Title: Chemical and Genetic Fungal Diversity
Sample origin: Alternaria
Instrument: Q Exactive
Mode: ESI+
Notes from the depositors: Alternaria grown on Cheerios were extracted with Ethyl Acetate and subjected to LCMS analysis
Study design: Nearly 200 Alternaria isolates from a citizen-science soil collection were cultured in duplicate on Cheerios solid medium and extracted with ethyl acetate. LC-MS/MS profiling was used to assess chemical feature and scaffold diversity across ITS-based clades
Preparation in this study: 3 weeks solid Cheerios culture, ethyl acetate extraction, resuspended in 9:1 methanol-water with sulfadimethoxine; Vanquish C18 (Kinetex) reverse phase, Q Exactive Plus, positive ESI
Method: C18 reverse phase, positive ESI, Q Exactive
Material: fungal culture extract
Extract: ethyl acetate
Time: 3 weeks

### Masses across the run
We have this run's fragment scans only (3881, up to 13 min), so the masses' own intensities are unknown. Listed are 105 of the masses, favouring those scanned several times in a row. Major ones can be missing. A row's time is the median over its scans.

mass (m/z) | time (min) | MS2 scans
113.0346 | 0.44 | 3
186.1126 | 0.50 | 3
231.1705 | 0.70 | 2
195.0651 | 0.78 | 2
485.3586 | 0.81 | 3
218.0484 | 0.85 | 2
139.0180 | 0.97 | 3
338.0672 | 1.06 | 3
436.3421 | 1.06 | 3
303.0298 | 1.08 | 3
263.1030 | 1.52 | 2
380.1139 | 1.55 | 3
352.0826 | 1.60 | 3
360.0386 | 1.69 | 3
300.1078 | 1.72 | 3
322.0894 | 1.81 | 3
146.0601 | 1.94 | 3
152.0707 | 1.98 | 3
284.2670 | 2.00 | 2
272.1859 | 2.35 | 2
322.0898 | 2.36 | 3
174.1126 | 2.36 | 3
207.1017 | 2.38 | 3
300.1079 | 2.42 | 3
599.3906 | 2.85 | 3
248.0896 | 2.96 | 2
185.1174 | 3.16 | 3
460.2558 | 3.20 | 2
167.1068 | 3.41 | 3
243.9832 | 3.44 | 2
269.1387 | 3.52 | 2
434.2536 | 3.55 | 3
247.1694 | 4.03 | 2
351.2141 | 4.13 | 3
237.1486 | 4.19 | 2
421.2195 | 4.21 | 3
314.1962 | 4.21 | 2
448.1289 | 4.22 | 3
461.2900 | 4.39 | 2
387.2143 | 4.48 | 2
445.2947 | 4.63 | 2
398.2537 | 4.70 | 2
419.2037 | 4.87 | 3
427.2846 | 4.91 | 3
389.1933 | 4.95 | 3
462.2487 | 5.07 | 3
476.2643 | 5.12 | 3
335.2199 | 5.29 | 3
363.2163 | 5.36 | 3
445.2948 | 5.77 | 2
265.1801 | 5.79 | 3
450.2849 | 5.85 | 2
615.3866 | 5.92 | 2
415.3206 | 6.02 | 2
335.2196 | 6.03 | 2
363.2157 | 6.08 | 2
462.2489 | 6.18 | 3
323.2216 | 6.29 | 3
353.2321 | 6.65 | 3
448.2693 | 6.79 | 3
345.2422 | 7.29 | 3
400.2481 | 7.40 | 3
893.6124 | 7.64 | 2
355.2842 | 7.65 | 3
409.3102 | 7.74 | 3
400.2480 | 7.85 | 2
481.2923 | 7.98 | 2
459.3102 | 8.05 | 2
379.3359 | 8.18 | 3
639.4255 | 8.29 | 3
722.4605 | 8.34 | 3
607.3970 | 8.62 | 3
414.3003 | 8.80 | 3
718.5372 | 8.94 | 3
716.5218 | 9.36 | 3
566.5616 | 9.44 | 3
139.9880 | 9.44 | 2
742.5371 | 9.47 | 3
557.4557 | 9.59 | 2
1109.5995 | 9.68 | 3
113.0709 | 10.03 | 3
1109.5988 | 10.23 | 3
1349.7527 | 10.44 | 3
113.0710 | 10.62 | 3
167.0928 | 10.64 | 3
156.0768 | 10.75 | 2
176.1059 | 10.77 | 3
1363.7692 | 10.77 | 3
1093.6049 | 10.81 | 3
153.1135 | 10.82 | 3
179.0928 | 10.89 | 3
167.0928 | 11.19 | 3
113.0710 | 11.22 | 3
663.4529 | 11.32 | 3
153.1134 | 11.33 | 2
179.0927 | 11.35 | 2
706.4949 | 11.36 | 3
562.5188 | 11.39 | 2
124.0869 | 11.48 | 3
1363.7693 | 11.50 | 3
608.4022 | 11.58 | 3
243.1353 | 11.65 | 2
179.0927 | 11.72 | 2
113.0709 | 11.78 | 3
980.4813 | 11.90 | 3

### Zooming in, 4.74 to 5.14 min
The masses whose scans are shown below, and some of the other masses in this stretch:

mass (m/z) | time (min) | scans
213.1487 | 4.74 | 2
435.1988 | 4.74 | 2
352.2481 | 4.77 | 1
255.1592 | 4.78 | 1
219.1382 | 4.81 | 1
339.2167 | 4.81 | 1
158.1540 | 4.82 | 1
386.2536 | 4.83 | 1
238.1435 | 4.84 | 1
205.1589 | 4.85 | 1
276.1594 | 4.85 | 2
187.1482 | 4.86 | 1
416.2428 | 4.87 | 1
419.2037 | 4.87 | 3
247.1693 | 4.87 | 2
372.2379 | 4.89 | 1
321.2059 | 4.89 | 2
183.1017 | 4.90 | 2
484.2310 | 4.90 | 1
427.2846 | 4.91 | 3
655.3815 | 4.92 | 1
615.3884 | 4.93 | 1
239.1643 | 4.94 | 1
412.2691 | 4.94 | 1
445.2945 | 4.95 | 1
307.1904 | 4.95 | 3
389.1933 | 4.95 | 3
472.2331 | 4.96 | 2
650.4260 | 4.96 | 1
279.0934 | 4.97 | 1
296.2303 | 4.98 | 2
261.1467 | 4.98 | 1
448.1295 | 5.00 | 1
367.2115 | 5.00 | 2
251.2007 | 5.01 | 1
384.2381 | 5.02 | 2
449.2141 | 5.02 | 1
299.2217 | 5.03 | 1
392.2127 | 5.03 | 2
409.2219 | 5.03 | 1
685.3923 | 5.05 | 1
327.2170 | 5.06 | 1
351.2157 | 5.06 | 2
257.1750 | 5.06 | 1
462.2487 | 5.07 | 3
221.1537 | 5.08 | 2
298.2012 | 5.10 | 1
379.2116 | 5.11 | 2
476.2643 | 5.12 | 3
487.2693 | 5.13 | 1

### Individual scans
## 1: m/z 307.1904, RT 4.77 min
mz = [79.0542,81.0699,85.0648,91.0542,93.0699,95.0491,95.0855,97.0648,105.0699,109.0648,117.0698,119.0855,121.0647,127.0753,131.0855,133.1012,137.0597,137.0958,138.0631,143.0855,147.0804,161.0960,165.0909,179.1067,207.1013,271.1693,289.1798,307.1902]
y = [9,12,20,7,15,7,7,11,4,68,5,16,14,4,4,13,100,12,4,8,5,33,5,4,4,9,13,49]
Composition C18H27O4+; not identified further.
Peak assignments:
- 79.0542 C6H7+
- 81.0699 C6H9+
- 85.0648 C5H9O+
- 91.0542 C7H7+
- 93.0699 C7H9+
- 95.0491 C6H7O+
- 95.0855 C7H11+
- 97.0648 C6H9O+
- 109.0648 C7H9O+ (loss of C11H18O3)
- 117.0698 C9H9+ (loss of C9H18O4)
- 119.0855 C9H11+ (loss of C9H16O4)
- 121.0647 C8H9O+ (loss of C10H18O3)
- 131.0855 C10H11+ (loss of C8H16O4)
- 137.0597 C8H9O2+ (loss of C10H18O2)
- 137.0958 C9H13O+ (loss of C9H14O3)
- 143.0855 C11H11+ (loss of C7H16O4)
- 147.0804 C10H11O+ (loss of C8H16O3)
- 161.0960 C11H13O+ (loss of C7H14O3)
- 165.0909 C10H13O2+ (loss of C8H14O2)
- 207.1013 C12H15O3+ (loss of C6H12O)
- 271.1693 C18H23O2+ (loss of 2 H2O)
- 289.1798 C18H25O3+ (loss of H2O)
- 307.1902 C18H27O4+ (precursor)

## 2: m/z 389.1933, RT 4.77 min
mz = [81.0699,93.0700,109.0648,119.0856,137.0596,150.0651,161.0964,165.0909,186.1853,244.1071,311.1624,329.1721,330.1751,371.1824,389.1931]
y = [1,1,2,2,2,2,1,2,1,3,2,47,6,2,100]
C20H30NaO6+; most likely C20H30O6 as [M+Na]+. No structure assigned.
Structure candidates for C20H30O6 [M+Na]+, most likely first:
- CC=CC(CC1C(=O)C=CC1(O)CCCCCCCC(=O)O)OC(C)=O 0.19
- CCC1=C(COC(C)=O)C(=O)C(C)(C=C(C)C(OC(C)=O)C(C)CC)O1 0.10
- something else 0.71
Peak assignments:
- 109.0648 C7H9O+
- 137.0596 C8H9O2+
- 165.0909 C10H13O2+
- 311.1624 C18H24NaO3+ (loss of C2H6O3)
- 329.1721 C18H26NaO4+ (loss of C2H4O2)
- 371.1824 C20H28NaO5+ (loss of H2O)
- 389.1931 C20H30NaO6+ (precursor)

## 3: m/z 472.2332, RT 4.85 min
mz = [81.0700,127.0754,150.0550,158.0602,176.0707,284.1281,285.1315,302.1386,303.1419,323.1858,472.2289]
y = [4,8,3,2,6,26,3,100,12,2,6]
C26H34NO7+; most likely C26H33NO7 as [M+H]+. No structure assigned.
Peak assignments:
- 127.0754 C7H11O2+
- 176.0707 C10H10NO2+
- 284.1281 C17H18NO3+ (loss of C9H16O4)
- 302.1386 C17H20NO4+ (loss of C9H14O3)
- 472.2289 C26H34NO7+ (precursor)

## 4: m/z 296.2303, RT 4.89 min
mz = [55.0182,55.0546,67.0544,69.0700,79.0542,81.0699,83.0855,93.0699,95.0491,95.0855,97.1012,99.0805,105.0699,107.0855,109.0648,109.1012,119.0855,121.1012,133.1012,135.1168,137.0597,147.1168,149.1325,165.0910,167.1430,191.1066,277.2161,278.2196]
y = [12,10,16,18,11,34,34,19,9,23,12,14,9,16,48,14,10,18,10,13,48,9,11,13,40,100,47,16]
C18H31O3+; most likely C18H30O3 as [M+H]+. No structure assigned. What was isolated is the M+1 isotope of that ion.

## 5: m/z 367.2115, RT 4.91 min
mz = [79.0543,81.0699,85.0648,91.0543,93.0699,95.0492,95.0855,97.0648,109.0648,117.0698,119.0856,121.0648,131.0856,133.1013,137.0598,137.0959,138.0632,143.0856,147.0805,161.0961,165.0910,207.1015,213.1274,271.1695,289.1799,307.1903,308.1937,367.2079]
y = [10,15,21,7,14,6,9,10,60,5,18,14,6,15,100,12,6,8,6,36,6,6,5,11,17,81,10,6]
Comes out with scan 2, and together they fit one molecule, C20H30O6, as [M+Na]+ there and [M+H]+ here. So this ion is probably C20H31O6+.
Peak assignments:
- 79.0543 C6H7+
- 81.0699 C6H9+
- 85.0648 C5H9O+
- 91.0543 C7H7+
- 93.0699 C7H9+
- 95.0492 C6H7O+
- 95.0855 C7H11+
- 97.0648 C6H9O+
- 109.0648 C7H9O+
- 117.0698 C9H9+
- 119.0856 C9H11+
- 121.0648 C8H9O+
- 131.0856 C10H11+
- 137.0598 C8H9O2+
- 137.0959 C9H13O+
- 143.0856 C11H11+
- 147.0805 C10H11O+
- 161.0961 C11H13O+
- 165.0910 C10H13O2+
- 207.1015 C12H15O3+ (loss of C8H16O3)
- 271.1695 C18H23O2+
- 289.1799 C18H25O3+ (loss of C2H6O3)
- 307.1903 C18H27O4+ (loss of C2H4O2)
- 367.2079 C20H31O6+ (precursor)

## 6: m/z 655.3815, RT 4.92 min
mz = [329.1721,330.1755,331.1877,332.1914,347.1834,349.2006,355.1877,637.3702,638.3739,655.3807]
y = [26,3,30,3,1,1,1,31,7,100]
C36H56NaO9+; most likely C36H56O9 as [M+Na]+. No structure assigned.
Peak assignments:
- 329.1721 C18H26NaO4+
- 331.1877 C18H28NaO4+
- 637.3702 C36H54NaO8+ (loss of H2O)
- 655.3807 C36H56NaO9+ (precursor)

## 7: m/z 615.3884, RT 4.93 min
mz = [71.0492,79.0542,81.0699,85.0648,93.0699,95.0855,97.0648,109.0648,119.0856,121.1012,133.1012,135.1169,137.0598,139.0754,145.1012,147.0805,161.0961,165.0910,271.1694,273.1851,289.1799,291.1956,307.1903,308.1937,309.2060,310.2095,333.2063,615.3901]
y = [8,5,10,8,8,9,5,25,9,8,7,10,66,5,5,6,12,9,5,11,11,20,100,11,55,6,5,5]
Composition C36H55O8+; not identified further.
Peak assignments:
- 71.0492 C4H7O+
- 79.0542 C6H7+
- 81.0699 C6H9+
- 85.0648 C5H9O+
- 93.0699 C7H9+
- 95.0855 C7H11+
- 97.0648 C6H9O+
- 109.0648 C7H9O+
- 119.0856 C9H11+
- 135.1169 C10H15+
- 137.0598 C8H9O2+
- 139.0754 C8H11O2+
- 145.1012 C11H13+
- 147.0805 C10H11O+
- 161.0961 C11H13O+
- 165.0910 C10H13O2+
- 271.1694 C18H23O2+
- 273.1851 C18H25O2+
- 289.1799 C18H25O3+
- 291.1956 C18H27O3+
- 307.1903 C18H27O4+
- 309.2060 C18H29O4+
- 333.2063 C20H29O4+
- 615.3901 C36H55O8+ (precursor)

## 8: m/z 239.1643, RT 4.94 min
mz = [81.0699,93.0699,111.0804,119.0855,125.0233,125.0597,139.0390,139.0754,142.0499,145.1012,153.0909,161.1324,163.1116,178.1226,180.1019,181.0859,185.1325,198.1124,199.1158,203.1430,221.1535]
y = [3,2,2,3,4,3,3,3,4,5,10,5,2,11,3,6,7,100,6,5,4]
Tentative composition C14H23O3+. Some main peaks are unassigned, so the spectrum may be mixed.

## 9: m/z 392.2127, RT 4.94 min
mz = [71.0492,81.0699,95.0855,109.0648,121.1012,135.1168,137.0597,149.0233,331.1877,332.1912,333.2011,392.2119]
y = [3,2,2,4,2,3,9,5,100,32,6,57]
C20H32NaO6+; most likely C20H32O6 as [M+Na]+. No structure assigned. What was isolated is the M+1 isotope of that ion.

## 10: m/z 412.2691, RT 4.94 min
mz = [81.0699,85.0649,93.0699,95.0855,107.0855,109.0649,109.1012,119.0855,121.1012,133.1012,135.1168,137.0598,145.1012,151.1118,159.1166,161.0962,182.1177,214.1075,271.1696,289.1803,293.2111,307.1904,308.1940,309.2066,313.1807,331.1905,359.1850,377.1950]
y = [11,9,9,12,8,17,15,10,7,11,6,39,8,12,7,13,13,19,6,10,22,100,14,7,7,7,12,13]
Tentative composition C22H38NO6+. This scan alone may not settle the call.
Peak assignments:
- 81.0699 C6H9+
- 85.0649 C5H9O+
- 93.0699 C7H9+
- 95.0855 C7H11+
- 107.0855 C8H11+
- 109.0649 C7H9O+
- 109.1012 C8H13+
- 119.0855 C9H11+
- 135.1168 C10H15+
- 137.0598 C8H9O2+
- 145.1012 C11H13+
- 151.1118 C10H15O+
- 159.1166 C12H15+
- 161.0962 C11H13O+
- 182.1177 C10H16NO2+
- 214.1075 C10H16NO4+ (loss of C12H22O2)
- 293.2111 C18H29O3+ (loss of C4H9NO3)
- 307.1904 C18H27O4+ (loss of C4H11NO2)
- 309.2066 C18H29O4+ (loss of C4H9NO2)
- 313.1807 C20H25O3+
- 331.1905 C20H27O4+

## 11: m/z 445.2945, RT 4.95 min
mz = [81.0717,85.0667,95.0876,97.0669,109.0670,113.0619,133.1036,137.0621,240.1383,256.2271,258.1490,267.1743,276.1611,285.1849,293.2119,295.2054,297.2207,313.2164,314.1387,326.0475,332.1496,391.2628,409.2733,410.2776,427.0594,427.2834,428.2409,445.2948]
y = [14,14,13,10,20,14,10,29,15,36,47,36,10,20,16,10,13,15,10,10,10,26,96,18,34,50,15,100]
Composition C27H41O5+; not identified further.

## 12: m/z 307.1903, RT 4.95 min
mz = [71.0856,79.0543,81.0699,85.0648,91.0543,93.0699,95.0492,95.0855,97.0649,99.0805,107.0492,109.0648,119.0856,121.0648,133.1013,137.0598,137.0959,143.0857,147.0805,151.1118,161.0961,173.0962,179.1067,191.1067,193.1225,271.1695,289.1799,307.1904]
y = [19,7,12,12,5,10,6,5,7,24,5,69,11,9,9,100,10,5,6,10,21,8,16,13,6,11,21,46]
Composition C18H27O4+; not identified further.
Peak assignments:
- 71.0856 C5H11+
- 79.0543 C6H7+
- 81.0699 C6H9+
- 85.0648 C5H9O+
- 91.0543 C7H7+
- 93.0699 C7H9+
- 95.0492 C6H7O+
- 95.0855 C7H11+
- 97.0649 C6H9O+
- 99.0805 C6H11O+
- 107.0492 C7H7O+
- 109.0648 C7H9O+ (loss of C11H18O3)
- 119.0856 C9H11+ (loss of C9H16O4)
- 121.0648 C8H9O+ (loss of C10H18O3)
- 137.0598 C8H9O2+ (loss of C10H18O2)
- 137.0959 C9H13O+ (loss of C9H14O3)
- 143.0857 C11H11+ (loss of C7H16O4)
- 147.0805 C10H11O+ (loss of C8H16O3)
- 151.1118 C10H15O+ (loss of C8H12O3)
- 161.0961 C11H13O+ (loss of C7H14O3)
- 173.0962 C12H13O+ (loss of C6H14O3)
- 179.1067 C11H15O2+ (loss of C7H12O2)
- 191.1067 C12H15O2+ (loss of C6H12O2)
- 193.1225 C12H17O2+ (loss of C6H10O2)
- 271.1695 C18H23O2+ (loss of 2 H2O)
- 289.1799 C18H25O3+ (loss of H2O)
- 307.1904 C18H27O4+ (precursor)

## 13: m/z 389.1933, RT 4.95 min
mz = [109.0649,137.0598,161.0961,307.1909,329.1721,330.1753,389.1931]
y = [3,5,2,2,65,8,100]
C20H30NaO6+; most likely C20H30O6 as [M+Na]+. No structure assigned.
Structure candidates for C20H30O6 [M+Na]+, most likely first:
- CC=CC(CC1C(=O)C=CC1(O)CCCCCCCC(=O)O)OC(C)=O 0.19
- CCC1=C(COC(C)=O)C(=O)C(C)(C=C(C)C(OC(C)=O)C(C)CC)O1 0.10
- something else 0.71
Peak assignments:
- 137.0598 C8H9O2+
- 329.1721 C18H26NaO4+ (loss of C2H4O2)
- 389.1931 C20H30NaO6+ (precursor)

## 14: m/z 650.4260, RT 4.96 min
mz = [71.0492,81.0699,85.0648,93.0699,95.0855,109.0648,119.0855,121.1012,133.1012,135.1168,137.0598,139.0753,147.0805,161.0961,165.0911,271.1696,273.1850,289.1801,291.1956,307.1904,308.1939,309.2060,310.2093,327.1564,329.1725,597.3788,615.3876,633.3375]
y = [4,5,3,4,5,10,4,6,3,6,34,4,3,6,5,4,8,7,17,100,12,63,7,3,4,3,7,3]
Elutes with scan 6, and together they fit one molecule, C36H56O9, as [M+Na]+ there and [M+NH4]+ here. That would make the ion C36H60NO9+.
Peak assignments:
- 71.0492 C4H7O+
- 81.0699 C6H9+
- 95.0855 C7H11+
- 109.0648 C7H9O+
- 119.0855 C9H11+
- 135.1168 C10H15+
- 137.0598 C8H9O2+
- 161.0961 C11H13O+
- 165.0911 C10H13O2+
- 273.1850 C18H25O2+
- 289.1801 C18H25O3+
- 291.1956 C18H27O3+
- 307.1904 C18H27O4+
- 309.2060 C18H29O4+
- 615.3876 C36H55O8+ (loss of H2O + NH3)

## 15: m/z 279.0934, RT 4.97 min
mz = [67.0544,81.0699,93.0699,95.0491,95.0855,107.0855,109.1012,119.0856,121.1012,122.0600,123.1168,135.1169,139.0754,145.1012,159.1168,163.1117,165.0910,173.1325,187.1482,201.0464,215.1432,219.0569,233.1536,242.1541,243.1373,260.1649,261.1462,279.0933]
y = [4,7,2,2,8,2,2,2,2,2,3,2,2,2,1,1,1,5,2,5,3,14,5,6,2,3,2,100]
Composition C18H16OP+; not identified further.

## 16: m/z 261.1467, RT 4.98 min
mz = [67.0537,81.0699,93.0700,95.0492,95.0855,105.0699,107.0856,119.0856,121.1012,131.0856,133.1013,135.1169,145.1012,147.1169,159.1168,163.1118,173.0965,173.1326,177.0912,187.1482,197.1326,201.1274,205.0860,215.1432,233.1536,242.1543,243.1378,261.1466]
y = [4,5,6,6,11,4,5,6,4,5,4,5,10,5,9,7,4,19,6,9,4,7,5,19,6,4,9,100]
Fragments with one fitting formula: 173.1326 C13H17+, 163.1118 C11H15O+, 159.1168 C12H15+, 147.1169 C11H15+, 145.1012 C11H13+, 135.1169 C10H15+, 131.0856 C10H11+, 119.0856 C9H11+, 107.0856 C8H11+, 105.0699 C8H9+, 95.0855 C7H11+, 95.0492 C6H7O+, 93.0700 C7H9+, 81.0699 C6H9+, 67.0537 C5H7+.

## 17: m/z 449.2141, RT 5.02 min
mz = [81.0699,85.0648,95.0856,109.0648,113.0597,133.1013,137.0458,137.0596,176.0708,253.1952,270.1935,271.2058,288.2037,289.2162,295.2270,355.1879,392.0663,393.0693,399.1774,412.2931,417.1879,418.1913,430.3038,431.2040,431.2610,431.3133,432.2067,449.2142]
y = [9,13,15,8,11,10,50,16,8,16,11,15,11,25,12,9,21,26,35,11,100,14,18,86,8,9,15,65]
C22H34NaO8+; most likely C22H34O8 as [M+Na]+. No structure assigned.
Peak assignments:
- 81.0699 C6H9+
- 85.0648 C5H9O+
- 95.0856 C7H11+
- 109.0648 C7H9O+
- 113.0597 C6H9O2+
- 137.0596 C8H9O2+
- 253.1952 C19H25+
- 271.2058 C19H27O+ (loss of C3H7NaO7)
- 289.2162 C19H29O2+ (loss of C3H5NaO6)
- 295.2270 C18H31O3+ (loss of C4H3NaO5)
- 355.1879 C20H28NaO4+ (loss of C2H6O4)
- 417.1879 C21H30NaO7+ (loss of CH4O)
- 431.2040 C22H32NaO7+ (loss of H2O)
- 449.2142 C22H34NaO8+ (precursor)

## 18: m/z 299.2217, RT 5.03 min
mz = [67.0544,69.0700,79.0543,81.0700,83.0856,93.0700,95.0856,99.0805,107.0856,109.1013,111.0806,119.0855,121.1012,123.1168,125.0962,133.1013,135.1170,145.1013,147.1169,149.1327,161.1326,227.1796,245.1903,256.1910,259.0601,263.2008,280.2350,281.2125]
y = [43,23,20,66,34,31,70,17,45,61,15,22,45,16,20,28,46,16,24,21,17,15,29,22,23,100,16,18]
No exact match. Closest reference: FA 18:2;O3 ([M+H-H2O]+ 311.2217), shifted by -12.0000 (-C). That gives C17H31O4+. The scaffold is a hypothesis.
Peak assignments:
- 67.0544 C5H7+
- 69.0700 C5H9+
- 79.0543 C6H7+
- 81.0700 C6H9+
- 83.0856 C6H11+
- 93.0700 C7H9+
- 95.0856 C7H11+
- 99.0805 C6H11O+
- 107.0856 C8H11+ (loss of C9H20O4)
- 109.1013 C8H13+ (loss of C9H18O4)
- 111.0806 C7H11O+ (loss of C10H20O3)
- 119.0855 C9H11+
- 123.1168 C9H15+ (loss of C8H16O4)
- 125.0962 C8H13O+ (loss of C9H18O3)
- 135.1170 C10H15+ (loss of C7H16O4)
- 145.1013 C11H13+
- 147.1169 C11H15+
- 149.1327 C11H17+ (loss of C6H14O4)
- 161.1326 C12H17+
- 227.1796 C17H23+
- 245.1903 C17H25O+ (loss of 3 H2O)
- 263.2008 C17H27O2+ (loss of 2 H2O)

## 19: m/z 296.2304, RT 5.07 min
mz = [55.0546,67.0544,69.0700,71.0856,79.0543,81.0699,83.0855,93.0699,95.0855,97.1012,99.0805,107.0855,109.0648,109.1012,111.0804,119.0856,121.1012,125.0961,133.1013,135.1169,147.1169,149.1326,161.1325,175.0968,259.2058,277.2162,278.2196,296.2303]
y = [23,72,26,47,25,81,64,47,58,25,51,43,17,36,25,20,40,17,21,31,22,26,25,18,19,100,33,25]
C18H31O3+; most likely C18H30O3 as [M+H]+. No structure assigned. What was isolated is the M+1 isotope of that ion.

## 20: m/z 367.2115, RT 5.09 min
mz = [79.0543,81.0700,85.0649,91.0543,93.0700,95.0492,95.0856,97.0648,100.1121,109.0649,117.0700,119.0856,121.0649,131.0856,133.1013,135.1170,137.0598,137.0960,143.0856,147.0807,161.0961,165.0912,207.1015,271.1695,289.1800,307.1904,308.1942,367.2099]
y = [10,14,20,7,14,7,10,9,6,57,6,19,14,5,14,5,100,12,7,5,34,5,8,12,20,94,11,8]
This mass peaks at the same time as that of scan 2, and together they fit one molecule, C20H30O6, as [M+Na]+ there and [M+H]+ here. That would make the ion C20H31O6+.
Peak assignments:
- 79.0543 C6H7+
- 81.0700 C6H9+
- 85.0649 C5H9O+
- 91.0543 C7H7+
- 93.0700 C7H9+
- 95.0492 C6H7O+
- 95.0856 C7H11+
- 97.0648 C6H9O+
- 109.0649 C7H9O+
- 117.0700 C9H9+
- 119.0856 C9H11+
- 121.0649 C8H9O+
- 131.0856 C10H11+
- 135.1170 C10H15+
- 137.0598 C8H9O2+
- 137.0960 C9H13O+
- 143.0856 C11H11+
- 147.0807 C10H11O+
- 161.0961 C11H13O+
- 165.0912 C10H13O2+
- 207.1015 C12H15O3+ (loss of C8H16O3)
- 271.1695 C18H23O2+
- 289.1800 C18H25O3+ (loss of C2H6O3)
- 307.1904 C18H27O4+ (loss of C2H4O2)
- 367.2099 C20H31O6+ (precursor)

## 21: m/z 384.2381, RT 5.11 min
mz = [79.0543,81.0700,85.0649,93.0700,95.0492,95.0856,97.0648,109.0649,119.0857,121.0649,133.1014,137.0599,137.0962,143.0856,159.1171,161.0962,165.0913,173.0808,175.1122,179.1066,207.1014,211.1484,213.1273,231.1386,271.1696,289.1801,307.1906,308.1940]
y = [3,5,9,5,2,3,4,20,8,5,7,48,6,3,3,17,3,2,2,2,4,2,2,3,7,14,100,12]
This mass peaks at the same time as that of scan 2, and together they fit one molecule, C20H30O6, as [M+Na]+ there and [M+NH4]+ here. So this ion is probably C20H34NO6+.
Peak assignments:
- 81.0700 C6H9+
- 85.0649 C5H9O+
- 93.0700 C7H9+
- 109.0649 C7H9O+
- 119.0857 C9H11+
- 121.0649 C8H9O+
- 137.0599 C8H9O2+
- 137.0962 C9H13O+
- 161.0962 C11H13O+
- 207.1014 C12H15O3+ (loss of C8H19NO3)
- 271.1696 C18H23O2+
- 289.1801 C18H25O3+
- 307.1906 C18H27O4+ (loss of C2H7NO2)

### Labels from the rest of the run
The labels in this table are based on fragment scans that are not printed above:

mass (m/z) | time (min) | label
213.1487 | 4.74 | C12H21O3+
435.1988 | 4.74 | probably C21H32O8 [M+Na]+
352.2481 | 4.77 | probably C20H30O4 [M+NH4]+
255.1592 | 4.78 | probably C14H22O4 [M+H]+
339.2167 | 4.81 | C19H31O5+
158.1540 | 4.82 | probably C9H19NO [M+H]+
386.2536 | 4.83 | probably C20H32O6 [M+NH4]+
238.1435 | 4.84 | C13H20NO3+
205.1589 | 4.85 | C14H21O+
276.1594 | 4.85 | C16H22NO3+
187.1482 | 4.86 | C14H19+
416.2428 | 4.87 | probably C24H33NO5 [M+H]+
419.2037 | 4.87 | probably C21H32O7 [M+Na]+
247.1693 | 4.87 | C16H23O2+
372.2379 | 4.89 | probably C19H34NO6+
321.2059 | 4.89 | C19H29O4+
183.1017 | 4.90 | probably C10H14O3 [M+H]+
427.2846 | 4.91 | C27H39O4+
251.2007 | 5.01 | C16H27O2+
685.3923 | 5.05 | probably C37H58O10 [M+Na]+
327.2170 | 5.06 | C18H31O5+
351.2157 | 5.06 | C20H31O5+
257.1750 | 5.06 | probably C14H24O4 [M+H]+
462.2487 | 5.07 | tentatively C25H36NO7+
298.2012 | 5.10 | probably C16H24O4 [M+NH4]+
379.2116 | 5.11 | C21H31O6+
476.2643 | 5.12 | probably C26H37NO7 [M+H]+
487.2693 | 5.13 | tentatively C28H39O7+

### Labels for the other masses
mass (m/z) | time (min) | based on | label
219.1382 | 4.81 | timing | probably [M+H-2H2O]+ of the molecule that gives 255.1592 (C14H22O4)
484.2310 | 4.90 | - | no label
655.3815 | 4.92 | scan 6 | probably C36H56O9 [M+Na]+
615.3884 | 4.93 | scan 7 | C36H55O8+
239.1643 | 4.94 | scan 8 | tentatively C14H23O3+ (the spectrum may be mixed)
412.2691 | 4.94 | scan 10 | tentatively C22H38NO6+
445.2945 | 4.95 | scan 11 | probably C27H41O5+
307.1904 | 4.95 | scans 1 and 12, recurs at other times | C18H27O4+ (perhaps background, or a peak's tail)
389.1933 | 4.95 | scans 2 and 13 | probably C20H30O6 [M+Na]+
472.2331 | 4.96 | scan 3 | probably C26H33NO7 [M+H]+
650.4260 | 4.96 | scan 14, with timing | probably [M+NH4]+ of the molecule that gives 655.3815 (C36H56O9)
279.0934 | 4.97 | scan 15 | probably C18H16OP+
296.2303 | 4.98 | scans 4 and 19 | perhaps an isotope peak of C18H31O3+
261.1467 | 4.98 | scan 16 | no label
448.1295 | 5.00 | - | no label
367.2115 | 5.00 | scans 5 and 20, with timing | probably [M+H]+ of the molecule that gives 389.1933 (C20H30O6)
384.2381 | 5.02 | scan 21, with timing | probably [M+NH4]+ of the molecule that gives 389.1933 (C20H30O6)
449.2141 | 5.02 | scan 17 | probably C22H34O8 [M+Na]+
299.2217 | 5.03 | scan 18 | C17H31O4+
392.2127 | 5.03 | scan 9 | perhaps an isotope peak of C20H32NaO6+
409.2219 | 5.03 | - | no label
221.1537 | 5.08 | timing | probably [M+H-2H2O]+ of the molecule that gives 257.1750 (C14H24O4)

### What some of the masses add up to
- At 4.78 min, 2 masses probably come from one molecule, C14H22O4: 255.1592 [M+H]+ and 219.1382 [M+H-2H2O]+.
- At 4.92 min, 2 masses probably come from one molecule, C36H56O9: 655.3815 [M+Na]+ and 650.4260 [M+NH4]+.
- At 4.95 min, 3 masses probably come from one molecule, C20H30O6: 389.1933 [M+Na]+, 367.2115 [M+H]+ and 384.2381 [M+NH4]+.
- At 5.06 min, 2 masses probably come from one molecule, C14H24O4: 257.1750 [M+H]+ and 221.1537 [M+H-2H2O]+.